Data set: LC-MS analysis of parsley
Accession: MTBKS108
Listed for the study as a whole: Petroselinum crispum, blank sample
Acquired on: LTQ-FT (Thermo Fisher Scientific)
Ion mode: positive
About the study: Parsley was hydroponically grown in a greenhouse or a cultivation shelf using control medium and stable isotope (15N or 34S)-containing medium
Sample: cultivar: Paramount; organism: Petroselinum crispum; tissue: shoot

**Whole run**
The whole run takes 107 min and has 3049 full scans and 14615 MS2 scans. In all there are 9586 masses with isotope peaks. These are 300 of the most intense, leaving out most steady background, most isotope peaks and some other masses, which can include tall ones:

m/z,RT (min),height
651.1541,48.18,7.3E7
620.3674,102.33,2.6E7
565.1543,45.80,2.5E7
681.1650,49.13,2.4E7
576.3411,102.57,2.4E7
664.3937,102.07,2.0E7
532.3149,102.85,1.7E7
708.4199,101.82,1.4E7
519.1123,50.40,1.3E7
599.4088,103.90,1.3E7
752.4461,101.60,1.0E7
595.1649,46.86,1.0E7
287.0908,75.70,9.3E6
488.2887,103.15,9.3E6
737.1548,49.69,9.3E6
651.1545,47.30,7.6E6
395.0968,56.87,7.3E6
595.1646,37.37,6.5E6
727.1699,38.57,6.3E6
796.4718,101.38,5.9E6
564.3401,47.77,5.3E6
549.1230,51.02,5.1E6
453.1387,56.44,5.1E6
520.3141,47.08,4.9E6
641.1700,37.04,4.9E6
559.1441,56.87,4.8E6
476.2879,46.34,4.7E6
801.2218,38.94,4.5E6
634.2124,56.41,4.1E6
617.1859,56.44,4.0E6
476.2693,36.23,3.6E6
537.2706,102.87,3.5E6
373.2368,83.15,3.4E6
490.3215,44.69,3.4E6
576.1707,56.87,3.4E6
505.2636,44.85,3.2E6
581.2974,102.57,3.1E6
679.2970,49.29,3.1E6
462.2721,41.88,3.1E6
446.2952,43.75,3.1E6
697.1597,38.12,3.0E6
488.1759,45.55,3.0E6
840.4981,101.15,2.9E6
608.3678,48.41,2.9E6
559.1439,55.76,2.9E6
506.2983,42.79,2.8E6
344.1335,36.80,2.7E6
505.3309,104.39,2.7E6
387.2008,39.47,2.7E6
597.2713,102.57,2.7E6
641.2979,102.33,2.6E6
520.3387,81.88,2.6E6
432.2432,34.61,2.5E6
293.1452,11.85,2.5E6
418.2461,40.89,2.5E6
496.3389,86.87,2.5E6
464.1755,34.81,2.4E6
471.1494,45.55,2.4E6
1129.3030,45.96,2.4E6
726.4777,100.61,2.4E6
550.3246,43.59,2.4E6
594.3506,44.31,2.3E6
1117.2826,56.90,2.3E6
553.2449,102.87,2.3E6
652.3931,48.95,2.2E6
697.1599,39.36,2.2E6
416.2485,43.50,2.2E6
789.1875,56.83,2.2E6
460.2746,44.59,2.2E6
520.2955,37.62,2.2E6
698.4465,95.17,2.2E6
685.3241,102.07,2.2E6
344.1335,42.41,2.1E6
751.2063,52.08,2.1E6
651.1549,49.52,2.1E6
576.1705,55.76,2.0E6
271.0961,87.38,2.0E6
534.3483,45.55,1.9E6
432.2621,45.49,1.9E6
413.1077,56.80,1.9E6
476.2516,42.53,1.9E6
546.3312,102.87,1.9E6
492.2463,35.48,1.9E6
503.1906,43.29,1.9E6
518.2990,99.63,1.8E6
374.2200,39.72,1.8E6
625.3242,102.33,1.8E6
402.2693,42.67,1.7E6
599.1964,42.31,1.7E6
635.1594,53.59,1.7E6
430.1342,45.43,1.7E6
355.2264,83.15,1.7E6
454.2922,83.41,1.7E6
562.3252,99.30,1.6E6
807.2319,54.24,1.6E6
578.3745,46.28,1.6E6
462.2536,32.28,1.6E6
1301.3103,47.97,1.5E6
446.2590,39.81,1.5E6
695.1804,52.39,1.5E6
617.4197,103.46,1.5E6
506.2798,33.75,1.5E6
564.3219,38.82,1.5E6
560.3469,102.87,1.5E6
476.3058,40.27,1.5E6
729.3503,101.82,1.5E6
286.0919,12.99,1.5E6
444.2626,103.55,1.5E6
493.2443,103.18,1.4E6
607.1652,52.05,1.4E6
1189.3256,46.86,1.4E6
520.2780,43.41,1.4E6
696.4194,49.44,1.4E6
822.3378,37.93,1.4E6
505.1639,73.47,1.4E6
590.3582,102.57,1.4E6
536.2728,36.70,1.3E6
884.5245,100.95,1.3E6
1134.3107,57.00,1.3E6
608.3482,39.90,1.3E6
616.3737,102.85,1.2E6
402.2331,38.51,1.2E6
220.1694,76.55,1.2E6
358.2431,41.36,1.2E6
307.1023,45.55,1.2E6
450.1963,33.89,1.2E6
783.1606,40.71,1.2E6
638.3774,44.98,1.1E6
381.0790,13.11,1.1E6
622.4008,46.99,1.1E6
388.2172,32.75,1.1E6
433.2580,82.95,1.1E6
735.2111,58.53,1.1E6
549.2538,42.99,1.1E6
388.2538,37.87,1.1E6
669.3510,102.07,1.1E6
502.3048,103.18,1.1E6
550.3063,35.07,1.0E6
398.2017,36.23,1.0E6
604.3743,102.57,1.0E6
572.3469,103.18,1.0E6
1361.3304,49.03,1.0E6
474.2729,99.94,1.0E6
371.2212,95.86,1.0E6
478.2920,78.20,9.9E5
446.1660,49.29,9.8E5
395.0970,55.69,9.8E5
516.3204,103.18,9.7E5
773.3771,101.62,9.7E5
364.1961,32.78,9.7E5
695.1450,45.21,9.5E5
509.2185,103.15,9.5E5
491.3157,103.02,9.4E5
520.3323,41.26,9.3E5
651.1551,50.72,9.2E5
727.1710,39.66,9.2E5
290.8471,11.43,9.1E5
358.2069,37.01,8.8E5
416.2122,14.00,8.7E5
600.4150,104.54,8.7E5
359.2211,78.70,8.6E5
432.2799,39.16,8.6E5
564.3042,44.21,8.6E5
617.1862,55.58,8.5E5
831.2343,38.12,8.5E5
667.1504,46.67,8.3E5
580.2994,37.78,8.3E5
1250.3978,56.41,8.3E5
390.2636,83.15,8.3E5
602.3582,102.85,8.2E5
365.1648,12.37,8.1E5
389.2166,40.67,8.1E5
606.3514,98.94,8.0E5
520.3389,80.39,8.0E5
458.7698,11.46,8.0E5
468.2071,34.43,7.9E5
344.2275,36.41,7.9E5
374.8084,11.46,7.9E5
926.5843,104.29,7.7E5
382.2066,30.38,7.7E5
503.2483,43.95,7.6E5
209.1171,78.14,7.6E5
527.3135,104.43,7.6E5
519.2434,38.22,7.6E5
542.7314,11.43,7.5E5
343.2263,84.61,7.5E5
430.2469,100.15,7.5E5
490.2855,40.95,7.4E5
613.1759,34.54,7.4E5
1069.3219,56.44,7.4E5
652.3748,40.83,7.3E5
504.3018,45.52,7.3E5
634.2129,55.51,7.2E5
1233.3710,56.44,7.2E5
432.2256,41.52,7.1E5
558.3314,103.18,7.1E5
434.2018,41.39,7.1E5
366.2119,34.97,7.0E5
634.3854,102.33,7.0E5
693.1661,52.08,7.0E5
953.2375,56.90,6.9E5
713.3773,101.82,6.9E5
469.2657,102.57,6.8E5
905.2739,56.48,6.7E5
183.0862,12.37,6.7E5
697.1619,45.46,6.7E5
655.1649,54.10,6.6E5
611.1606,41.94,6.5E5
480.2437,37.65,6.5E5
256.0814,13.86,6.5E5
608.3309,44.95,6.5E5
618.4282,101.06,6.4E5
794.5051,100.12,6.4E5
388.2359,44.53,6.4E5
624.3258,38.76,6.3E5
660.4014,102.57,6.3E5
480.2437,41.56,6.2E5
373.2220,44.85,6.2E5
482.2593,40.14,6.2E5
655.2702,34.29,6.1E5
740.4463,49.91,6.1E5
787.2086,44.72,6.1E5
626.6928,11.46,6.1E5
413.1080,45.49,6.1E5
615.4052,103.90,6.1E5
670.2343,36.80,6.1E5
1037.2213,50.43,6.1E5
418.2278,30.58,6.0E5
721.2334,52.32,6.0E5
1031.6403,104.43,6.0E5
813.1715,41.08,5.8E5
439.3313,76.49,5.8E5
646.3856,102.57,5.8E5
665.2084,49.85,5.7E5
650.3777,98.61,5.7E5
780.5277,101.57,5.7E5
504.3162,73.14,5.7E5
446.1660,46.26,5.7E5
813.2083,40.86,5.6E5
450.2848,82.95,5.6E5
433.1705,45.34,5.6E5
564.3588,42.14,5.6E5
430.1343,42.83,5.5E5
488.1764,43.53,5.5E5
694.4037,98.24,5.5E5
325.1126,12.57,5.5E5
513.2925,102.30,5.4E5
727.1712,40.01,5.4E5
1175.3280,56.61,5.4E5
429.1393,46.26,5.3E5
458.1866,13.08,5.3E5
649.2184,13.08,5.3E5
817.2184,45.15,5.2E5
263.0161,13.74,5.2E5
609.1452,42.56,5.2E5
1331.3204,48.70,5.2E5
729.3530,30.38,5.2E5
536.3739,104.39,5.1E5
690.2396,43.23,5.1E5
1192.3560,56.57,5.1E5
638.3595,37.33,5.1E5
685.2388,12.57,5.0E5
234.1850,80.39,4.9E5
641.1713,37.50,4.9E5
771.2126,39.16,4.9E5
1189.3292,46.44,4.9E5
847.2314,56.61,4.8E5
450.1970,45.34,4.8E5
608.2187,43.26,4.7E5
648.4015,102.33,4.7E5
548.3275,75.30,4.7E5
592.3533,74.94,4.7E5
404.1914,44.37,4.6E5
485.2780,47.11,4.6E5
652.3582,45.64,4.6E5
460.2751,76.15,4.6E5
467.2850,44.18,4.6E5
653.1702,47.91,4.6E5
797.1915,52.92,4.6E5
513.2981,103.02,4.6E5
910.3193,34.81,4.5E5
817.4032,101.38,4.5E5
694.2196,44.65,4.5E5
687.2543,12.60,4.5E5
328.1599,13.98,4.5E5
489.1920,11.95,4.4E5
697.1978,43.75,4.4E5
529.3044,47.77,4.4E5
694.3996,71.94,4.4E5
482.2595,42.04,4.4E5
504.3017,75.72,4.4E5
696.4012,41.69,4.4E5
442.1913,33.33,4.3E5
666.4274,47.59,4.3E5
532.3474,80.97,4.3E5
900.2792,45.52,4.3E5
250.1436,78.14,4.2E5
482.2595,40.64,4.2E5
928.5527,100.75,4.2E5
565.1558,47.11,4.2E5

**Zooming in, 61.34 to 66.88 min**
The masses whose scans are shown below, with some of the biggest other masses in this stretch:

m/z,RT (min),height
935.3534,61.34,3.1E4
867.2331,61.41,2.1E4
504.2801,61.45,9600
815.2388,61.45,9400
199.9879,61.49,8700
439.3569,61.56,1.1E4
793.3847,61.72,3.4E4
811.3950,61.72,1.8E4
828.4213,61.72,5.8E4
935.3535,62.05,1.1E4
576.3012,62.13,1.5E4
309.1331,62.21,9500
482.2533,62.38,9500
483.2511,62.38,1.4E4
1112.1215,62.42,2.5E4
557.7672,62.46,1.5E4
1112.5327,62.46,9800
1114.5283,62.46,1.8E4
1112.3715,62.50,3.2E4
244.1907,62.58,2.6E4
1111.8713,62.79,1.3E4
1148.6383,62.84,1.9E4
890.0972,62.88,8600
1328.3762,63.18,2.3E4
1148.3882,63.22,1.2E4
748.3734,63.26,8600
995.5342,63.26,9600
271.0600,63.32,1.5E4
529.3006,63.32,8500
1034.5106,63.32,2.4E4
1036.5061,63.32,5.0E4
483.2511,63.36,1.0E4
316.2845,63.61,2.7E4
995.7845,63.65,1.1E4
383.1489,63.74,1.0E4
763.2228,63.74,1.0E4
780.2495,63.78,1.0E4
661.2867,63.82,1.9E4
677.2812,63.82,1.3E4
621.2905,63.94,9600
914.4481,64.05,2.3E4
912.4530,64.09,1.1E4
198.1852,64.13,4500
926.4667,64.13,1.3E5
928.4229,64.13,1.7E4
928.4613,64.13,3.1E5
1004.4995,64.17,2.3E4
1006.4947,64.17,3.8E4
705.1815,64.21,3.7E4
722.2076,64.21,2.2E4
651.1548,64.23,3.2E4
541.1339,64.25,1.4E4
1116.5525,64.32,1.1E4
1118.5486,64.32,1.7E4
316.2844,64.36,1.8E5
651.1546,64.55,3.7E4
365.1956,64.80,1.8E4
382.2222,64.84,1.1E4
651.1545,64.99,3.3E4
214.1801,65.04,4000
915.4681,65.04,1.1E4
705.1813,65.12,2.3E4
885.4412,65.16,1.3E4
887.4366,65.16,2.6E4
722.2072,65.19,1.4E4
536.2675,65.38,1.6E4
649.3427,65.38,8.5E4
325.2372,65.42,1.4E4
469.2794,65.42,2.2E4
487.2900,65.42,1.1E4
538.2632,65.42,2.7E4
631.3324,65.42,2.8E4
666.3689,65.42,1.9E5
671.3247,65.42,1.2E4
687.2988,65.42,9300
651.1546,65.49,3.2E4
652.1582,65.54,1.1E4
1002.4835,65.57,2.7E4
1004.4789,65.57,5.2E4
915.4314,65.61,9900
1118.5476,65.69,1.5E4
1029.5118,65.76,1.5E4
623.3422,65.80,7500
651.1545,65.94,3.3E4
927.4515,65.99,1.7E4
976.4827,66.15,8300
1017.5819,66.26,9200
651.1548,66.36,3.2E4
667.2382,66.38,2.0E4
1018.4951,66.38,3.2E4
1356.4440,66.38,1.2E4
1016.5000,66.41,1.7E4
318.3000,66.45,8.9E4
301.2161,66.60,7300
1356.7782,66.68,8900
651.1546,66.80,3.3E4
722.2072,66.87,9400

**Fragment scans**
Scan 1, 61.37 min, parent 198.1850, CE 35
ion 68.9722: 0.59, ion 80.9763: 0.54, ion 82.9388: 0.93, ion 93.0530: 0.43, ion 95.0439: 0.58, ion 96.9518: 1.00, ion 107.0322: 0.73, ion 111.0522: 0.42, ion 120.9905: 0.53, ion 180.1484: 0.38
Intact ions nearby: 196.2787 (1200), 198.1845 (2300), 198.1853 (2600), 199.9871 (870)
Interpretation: Best ion formula, uncertain: C12H24NO+. Much of the strong signal is not assigned to this ion.

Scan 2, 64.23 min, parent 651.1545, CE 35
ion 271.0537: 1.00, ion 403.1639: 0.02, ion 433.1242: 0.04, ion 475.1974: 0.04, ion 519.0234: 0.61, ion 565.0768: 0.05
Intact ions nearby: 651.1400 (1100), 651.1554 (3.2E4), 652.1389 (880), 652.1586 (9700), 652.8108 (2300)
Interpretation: Composition C29H31O17+; not identified further. A better scan would help confirm this. (p = 0.98)

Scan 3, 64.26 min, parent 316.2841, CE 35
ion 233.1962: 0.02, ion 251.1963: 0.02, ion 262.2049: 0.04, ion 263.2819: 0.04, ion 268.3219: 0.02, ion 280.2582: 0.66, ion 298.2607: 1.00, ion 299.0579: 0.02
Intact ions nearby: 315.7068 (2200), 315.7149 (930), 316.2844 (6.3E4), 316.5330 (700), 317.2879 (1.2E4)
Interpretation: Best ion formula, uncertain: C18H38NO3+. Much of the strong signal is not assigned to this ion.

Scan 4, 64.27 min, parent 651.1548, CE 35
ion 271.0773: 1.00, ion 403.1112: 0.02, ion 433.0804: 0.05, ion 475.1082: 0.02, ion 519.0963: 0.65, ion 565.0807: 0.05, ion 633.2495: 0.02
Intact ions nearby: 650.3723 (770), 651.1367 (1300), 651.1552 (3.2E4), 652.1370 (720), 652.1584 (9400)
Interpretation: Composition C29H31O17+; not identified further. A better scan would help confirm this.

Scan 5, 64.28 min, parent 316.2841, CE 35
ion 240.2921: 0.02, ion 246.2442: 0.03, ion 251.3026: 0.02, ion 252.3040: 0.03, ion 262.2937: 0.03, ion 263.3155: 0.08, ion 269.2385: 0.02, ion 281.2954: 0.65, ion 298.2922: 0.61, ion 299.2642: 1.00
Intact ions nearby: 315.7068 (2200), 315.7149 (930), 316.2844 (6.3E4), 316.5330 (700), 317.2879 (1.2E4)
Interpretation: Best ion formula, uncertain: C18H38NO3+. Much of the strong signal is not assigned to this ion.

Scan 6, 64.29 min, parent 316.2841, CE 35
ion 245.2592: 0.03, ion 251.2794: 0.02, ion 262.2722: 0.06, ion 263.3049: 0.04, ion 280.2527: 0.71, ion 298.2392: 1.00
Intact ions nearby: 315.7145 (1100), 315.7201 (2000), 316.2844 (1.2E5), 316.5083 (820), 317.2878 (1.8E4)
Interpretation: Best ion formula, uncertain: C18H38NO3+. A better scan would help confirm this. Much of the strong signal is not assigned to this ion.

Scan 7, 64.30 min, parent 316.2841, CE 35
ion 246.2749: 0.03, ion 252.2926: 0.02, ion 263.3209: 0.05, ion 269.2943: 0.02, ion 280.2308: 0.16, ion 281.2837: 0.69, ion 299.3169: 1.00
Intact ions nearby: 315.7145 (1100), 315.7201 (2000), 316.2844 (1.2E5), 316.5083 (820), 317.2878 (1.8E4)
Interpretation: Best ion formula, uncertain: C18H38NO3+. Much of the strong signal is not assigned to this ion.

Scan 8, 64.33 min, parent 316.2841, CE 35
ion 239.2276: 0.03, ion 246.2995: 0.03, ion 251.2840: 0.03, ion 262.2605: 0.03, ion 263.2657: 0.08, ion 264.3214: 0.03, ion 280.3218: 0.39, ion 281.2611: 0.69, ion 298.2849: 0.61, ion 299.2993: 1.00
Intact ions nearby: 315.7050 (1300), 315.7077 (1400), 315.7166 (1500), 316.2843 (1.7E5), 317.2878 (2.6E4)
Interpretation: Best ion formula, uncertain: C18H38NO3+. Much of the strong signal is not assigned to this ion.

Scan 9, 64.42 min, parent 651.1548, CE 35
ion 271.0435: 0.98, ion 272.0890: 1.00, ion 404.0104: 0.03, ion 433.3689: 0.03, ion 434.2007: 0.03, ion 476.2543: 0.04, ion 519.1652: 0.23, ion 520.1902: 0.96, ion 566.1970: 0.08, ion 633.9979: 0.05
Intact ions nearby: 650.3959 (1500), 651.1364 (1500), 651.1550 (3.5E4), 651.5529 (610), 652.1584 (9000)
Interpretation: Composition C29H31O17+; not identified further. A better scan would help confirm this.

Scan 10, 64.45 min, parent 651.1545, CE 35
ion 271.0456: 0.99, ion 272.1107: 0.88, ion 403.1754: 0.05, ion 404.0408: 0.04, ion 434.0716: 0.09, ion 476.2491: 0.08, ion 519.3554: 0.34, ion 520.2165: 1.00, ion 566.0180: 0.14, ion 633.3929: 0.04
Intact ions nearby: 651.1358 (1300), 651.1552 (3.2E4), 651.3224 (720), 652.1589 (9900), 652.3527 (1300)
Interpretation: Composition C29H31O17+; not identified further. A better scan would help confirm this. (p = 0.98).
Peak formulas, by exact mass:
  403.1754 = C22H27O7+
  271.0456 = C11H11O8+

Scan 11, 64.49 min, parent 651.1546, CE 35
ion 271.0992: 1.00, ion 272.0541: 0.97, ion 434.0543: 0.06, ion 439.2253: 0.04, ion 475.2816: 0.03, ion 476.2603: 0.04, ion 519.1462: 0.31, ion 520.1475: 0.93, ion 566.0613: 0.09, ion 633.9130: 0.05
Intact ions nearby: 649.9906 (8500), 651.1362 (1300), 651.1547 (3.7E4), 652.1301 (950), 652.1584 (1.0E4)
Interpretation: Composition C29H31O17+; not identified further. A better scan would help confirm this.

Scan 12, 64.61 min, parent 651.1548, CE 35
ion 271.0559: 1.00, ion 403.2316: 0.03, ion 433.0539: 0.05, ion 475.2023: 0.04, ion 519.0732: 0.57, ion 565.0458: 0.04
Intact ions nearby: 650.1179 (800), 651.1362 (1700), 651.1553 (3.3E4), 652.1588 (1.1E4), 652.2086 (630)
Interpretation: Composition C29H31O17+; not identified further. A better scan would help confirm this.

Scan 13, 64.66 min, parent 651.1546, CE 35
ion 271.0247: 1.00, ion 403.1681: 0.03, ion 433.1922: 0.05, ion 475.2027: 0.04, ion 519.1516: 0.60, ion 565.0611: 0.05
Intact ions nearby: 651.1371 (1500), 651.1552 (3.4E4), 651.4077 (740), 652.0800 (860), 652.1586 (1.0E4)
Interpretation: Composition C29H31O17+; not identified further. A better scan would help confirm this. (p = 0.98).
Peak formulas, by exact mass:
  519.1516 = C25H27O12+

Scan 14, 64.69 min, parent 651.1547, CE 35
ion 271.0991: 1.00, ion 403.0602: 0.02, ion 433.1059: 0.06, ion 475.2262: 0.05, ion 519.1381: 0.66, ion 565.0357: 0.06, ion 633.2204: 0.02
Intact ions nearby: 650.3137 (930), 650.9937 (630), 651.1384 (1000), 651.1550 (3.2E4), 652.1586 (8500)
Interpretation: Composition C29H31O17+; not identified further. A better scan would help confirm this.

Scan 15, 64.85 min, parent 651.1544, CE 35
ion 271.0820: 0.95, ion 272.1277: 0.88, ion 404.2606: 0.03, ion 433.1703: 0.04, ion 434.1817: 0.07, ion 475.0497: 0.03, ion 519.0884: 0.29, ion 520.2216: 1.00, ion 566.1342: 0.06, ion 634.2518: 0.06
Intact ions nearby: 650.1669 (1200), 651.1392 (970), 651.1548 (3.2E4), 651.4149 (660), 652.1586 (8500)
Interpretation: Composition C29H31O17+; not identified further. A better scan would help confirm this.

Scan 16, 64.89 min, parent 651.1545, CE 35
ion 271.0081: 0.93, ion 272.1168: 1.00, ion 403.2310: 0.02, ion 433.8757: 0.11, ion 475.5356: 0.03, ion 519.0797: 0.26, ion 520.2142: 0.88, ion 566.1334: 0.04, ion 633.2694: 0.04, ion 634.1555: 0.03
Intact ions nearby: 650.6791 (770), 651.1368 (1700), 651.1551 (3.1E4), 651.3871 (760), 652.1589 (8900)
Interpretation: Composition C29H31O17+; not identified further. A better scan would help confirm this. Much of the strong signal is not assigned to this ion.

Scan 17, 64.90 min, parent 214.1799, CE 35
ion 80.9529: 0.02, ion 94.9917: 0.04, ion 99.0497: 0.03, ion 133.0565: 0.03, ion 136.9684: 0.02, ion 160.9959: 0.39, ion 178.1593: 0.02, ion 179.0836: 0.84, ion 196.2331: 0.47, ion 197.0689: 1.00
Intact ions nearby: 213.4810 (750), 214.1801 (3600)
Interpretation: Composition C12H24NO2+; not identified further. A better scan would help confirm this. Much of the strong signal is not assigned to this ion.

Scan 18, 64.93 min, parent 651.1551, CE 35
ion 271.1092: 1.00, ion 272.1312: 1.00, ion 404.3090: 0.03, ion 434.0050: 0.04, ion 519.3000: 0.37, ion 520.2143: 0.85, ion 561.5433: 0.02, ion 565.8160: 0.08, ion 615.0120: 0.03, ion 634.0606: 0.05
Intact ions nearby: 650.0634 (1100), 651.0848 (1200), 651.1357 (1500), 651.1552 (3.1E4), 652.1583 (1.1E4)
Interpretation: Composition C29H31O17+; not identified further. A better scan would help confirm this. Much of the strong signal is not assigned to this ion.

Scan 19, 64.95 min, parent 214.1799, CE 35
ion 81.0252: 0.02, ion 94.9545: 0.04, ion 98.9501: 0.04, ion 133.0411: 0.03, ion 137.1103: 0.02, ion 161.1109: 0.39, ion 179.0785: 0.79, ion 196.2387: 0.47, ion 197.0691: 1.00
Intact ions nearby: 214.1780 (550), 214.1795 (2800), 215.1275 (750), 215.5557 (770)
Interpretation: Composition C12H24NO2+; not identified further. A better scan would help confirm this. Much of the strong signal is not assigned to this ion.

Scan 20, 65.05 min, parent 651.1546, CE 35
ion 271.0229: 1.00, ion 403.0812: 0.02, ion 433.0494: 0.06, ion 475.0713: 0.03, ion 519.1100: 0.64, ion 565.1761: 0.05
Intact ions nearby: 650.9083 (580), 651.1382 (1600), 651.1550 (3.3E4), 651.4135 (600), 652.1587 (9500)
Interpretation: C29H31O17+; most likely C29H30O17 as [M+H]+. No structure assigned. A better scan would help confirm this. (p = 0.77)

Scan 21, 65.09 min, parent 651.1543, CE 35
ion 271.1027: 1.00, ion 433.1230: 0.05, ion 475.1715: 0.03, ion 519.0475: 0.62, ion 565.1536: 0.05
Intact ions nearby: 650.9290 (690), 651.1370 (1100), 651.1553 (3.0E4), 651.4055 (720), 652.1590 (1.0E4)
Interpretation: C29H31O17+; most likely C29H30O17 as [M+H]+. No structure assigned. A better scan would help confirm this. (p = 0.77).
Peak formulas, by exact mass:
  565.1536 = C26H29O14+
  271.1027 = C9H19O9+

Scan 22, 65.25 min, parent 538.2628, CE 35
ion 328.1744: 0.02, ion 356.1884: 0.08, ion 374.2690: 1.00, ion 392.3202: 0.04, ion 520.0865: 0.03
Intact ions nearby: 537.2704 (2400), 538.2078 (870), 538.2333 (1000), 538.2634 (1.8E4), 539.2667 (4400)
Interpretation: No confident formula. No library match.

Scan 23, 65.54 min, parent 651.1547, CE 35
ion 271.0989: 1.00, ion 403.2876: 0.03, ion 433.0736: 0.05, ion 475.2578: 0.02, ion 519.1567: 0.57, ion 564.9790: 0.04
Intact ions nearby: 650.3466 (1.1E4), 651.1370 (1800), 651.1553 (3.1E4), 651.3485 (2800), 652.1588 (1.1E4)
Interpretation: Composition C29H31O17+; not identified further. A better scan would help confirm this.

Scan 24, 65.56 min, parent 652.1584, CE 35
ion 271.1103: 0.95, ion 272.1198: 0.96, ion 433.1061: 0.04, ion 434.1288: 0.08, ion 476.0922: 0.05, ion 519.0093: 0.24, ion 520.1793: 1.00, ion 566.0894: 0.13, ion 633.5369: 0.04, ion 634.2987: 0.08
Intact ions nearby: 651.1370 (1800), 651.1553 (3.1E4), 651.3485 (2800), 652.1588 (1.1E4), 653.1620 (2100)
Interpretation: Composition C29H31O17+; not identified further. The selected precursor is its M+1 isotope peak.

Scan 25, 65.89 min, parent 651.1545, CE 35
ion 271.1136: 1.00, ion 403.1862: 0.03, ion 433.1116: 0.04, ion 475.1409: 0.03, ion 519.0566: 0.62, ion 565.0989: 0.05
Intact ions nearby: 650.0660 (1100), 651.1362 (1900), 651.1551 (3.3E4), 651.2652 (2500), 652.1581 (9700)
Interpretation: Composition C29H31O17+; not identified further. A better scan would help confirm this.

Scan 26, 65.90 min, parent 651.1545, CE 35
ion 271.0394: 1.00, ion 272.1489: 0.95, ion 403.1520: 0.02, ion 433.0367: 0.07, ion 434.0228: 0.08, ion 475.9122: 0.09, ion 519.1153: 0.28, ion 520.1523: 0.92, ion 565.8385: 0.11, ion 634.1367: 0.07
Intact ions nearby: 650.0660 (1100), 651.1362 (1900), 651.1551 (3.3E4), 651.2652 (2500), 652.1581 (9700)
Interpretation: Composition C29H31O17+; not identified further. A better scan would help confirm this. Much of the strong signal is not assigned to this ion.

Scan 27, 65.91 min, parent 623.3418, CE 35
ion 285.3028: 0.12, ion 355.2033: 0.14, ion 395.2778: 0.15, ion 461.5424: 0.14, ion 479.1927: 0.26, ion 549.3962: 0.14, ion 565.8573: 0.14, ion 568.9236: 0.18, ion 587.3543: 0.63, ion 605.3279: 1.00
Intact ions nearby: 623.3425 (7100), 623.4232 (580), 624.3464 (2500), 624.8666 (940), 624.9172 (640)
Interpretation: Best ion formula, uncertain: C33H51O11+. Much of the strong signal is not assigned to this ion.

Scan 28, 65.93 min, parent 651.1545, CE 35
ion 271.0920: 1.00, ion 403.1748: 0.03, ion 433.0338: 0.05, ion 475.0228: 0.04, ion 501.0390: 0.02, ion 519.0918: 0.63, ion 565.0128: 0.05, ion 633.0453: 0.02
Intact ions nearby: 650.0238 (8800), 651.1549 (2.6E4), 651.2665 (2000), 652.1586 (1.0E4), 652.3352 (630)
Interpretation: Composition C29H31O17+; not identified further. A better scan would help confirm this. Much of the strong signal is not assigned to this ion.

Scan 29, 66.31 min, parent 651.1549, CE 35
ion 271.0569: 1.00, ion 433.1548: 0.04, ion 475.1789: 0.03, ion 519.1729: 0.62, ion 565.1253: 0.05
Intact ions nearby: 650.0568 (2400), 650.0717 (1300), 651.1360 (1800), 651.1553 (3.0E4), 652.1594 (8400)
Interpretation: Composition C29H31O17+; not identified further. A better scan would help confirm this.

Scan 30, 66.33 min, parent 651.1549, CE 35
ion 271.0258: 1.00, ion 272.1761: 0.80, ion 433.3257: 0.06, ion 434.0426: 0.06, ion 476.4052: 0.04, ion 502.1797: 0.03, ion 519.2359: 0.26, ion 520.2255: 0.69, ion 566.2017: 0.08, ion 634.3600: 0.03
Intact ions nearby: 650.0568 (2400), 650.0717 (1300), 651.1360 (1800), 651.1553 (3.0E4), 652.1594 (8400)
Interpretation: Composition C29H31O17+; not identified further. A better scan would help confirm this.

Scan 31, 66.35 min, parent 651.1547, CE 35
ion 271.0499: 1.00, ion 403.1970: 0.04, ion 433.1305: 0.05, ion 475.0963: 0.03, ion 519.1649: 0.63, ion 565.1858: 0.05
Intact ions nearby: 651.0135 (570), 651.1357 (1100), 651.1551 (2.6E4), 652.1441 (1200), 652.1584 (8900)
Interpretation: Composition C29H31O17+; not identified further. A better scan would help confirm this. Much of the strong signal is not assigned to this ion.

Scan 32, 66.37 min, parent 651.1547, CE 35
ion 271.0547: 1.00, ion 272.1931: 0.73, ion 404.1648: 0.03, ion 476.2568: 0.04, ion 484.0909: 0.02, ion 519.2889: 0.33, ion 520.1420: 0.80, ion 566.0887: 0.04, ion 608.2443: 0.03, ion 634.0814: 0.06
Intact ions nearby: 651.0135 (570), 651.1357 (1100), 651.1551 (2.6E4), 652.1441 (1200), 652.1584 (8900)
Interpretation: Composition C29H31O17+; not identified further. A better scan would help confirm this.

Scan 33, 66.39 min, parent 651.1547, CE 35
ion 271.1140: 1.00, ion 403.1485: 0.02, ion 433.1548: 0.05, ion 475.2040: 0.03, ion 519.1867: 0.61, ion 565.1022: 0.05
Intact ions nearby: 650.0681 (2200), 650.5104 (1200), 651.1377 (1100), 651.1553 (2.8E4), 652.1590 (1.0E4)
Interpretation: Composition C29H31O17+; not identified further. A better scan would help confirm this.

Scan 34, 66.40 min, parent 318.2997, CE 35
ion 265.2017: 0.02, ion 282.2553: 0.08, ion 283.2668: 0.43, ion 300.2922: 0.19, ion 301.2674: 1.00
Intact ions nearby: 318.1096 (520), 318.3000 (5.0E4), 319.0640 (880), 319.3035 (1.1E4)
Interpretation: Composition C18H40NO3+; not identified further. Much of the strong signal is not assigned to this ion.

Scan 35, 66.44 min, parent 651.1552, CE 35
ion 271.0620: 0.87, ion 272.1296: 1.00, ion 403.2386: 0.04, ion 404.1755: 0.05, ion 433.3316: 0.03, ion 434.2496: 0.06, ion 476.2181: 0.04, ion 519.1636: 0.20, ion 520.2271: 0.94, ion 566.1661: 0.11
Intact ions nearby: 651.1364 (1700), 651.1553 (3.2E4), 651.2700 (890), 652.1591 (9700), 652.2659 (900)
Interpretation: Composition C29H31O17+; not identified further. A better scan would help confirm this. Much of the strong signal is not assigned to this ion.

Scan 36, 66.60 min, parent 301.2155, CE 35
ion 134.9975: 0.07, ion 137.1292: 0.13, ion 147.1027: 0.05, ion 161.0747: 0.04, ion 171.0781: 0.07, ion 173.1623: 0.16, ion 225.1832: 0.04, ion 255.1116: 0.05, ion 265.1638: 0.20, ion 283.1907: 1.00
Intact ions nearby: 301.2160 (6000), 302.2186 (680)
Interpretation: Best ion formula, uncertain: C20H29O2+. A better scan would help confirm this. Much of the strong signal is not assigned to this ion.

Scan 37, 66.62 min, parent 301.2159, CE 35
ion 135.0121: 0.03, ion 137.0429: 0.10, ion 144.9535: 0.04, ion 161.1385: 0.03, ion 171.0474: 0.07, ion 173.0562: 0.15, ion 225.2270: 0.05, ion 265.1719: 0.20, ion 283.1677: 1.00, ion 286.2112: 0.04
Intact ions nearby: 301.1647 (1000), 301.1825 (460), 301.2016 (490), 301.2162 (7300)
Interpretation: Best ion formula, uncertain: C20H29O2+. A better scan would help confirm this. Much of the strong signal is not assigned to this ion.

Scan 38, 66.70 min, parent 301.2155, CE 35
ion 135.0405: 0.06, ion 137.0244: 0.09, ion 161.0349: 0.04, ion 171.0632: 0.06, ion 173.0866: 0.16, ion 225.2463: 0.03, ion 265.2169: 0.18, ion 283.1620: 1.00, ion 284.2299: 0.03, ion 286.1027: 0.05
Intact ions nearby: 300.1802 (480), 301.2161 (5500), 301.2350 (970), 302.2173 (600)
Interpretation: Best ion formula, uncertain: C20H29O2+. A better scan would help confirm this. Much of the strong signal is not assigned to this ion.

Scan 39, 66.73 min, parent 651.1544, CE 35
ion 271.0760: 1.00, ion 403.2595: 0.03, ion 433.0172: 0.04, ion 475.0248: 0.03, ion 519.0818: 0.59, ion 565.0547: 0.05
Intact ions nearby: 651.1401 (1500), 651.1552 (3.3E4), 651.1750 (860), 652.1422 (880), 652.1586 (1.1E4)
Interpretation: Composition C29H31O17+; not identified further. A better scan would help confirm this. (p = 0.98).
Peak formulas, by exact mass:
  271.0760 = C19H11O2+

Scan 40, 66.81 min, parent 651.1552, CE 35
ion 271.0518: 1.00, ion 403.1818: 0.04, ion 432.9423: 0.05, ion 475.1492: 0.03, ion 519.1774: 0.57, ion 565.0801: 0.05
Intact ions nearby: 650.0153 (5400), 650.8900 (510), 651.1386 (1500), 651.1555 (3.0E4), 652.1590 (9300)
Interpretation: Composition C29H31O17+; not identified further. A better scan would help confirm this.

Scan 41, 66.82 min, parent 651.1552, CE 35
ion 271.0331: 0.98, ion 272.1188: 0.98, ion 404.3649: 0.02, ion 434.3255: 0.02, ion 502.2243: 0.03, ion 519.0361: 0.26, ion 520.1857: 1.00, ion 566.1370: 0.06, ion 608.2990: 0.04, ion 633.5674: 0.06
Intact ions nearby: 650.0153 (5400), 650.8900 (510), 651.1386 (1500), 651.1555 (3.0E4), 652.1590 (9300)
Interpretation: Composition C29H31O17+; not identified further. A better scan would help confirm this. Much of the strong signal is not assigned to this ion.

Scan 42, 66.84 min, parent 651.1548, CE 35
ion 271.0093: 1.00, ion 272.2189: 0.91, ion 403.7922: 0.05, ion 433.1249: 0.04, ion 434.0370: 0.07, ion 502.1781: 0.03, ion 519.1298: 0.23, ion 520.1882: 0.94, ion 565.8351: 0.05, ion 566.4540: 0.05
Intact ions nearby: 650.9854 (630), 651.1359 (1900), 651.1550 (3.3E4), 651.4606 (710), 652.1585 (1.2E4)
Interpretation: Composition C29H31O17+; not identified further. A better scan would help confirm this. Much of the strong signal is not assigned to this ion.

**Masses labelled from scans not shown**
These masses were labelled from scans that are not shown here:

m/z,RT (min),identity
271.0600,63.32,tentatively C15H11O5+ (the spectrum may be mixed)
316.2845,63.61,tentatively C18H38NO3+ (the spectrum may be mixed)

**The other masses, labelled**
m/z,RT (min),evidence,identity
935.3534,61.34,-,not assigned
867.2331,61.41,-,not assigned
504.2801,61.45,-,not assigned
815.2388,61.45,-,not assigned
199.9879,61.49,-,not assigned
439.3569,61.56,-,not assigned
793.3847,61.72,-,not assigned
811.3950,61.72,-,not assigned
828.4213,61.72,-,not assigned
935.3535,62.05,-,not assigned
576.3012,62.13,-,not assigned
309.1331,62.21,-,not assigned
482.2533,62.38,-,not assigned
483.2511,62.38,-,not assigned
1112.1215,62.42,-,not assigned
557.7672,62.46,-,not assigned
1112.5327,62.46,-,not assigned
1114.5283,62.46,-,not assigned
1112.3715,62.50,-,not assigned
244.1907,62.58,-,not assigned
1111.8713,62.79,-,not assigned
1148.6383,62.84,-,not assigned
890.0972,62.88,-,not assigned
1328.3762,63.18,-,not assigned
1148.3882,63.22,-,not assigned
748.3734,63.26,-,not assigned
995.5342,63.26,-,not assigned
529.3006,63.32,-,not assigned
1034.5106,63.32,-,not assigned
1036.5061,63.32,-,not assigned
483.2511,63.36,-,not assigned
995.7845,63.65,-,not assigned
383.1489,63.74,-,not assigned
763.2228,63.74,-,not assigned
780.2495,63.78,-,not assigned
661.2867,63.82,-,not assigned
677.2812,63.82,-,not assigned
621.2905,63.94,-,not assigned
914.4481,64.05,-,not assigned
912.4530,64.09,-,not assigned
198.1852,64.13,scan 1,tentatively C12H24NO+ (the spectrum may be mixed)
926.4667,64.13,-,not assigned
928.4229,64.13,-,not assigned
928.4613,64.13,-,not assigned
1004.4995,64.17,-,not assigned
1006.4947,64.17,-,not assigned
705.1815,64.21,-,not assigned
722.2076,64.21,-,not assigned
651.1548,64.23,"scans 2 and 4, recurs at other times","probably C29H31O17+ (perhaps background, or a peak's tail)"
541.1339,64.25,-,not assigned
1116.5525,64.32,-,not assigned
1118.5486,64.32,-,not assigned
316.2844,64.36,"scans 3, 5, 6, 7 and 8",tentatively C18H38NO3+ (the spectrum may be mixed)
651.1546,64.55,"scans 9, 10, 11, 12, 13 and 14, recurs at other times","probably C29H31O17+ (perhaps background, or a peak's tail)"
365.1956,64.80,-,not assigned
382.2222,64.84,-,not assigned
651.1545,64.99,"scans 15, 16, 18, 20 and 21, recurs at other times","probably C29H30O17 [M+H]+ (perhaps background, or a peak's tail)"
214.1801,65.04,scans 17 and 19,probably C12H24NO2+ (the spectrum may be mixed)
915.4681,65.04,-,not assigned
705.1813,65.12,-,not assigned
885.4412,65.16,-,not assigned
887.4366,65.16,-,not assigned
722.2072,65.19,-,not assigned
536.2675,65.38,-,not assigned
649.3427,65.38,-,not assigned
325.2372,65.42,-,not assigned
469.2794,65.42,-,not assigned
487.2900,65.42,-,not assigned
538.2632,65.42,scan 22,not assigned
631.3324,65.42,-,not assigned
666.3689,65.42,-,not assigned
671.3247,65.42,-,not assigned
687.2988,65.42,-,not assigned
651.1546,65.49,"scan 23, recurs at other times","probably C29H31O17+ (perhaps background, or a peak's tail)"
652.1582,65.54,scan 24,perhaps an isotope peak of C29H31O17+
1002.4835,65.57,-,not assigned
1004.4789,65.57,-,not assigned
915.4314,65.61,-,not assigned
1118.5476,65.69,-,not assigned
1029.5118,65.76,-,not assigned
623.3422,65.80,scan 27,tentatively C33H51O11+ (the spectrum may be mixed)
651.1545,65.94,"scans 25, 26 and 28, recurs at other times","probably C29H31O17+ (perhaps background, or a peak's tail)"
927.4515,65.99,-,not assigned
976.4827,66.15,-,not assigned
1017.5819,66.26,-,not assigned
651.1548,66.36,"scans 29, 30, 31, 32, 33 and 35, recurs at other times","probably C29H31O17+ (perhaps background, or a peak's tail)"
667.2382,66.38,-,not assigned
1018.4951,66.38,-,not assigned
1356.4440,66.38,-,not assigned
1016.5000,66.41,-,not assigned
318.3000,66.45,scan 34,probably C18H40NO3+ (the spectrum may be mixed)
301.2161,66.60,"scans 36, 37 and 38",tentatively C20H29O2+ (the spectrum may be mixed)
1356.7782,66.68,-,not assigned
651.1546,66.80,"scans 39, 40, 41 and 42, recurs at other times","probably C29H31O17+ (perhaps background, or a peak's tail)"
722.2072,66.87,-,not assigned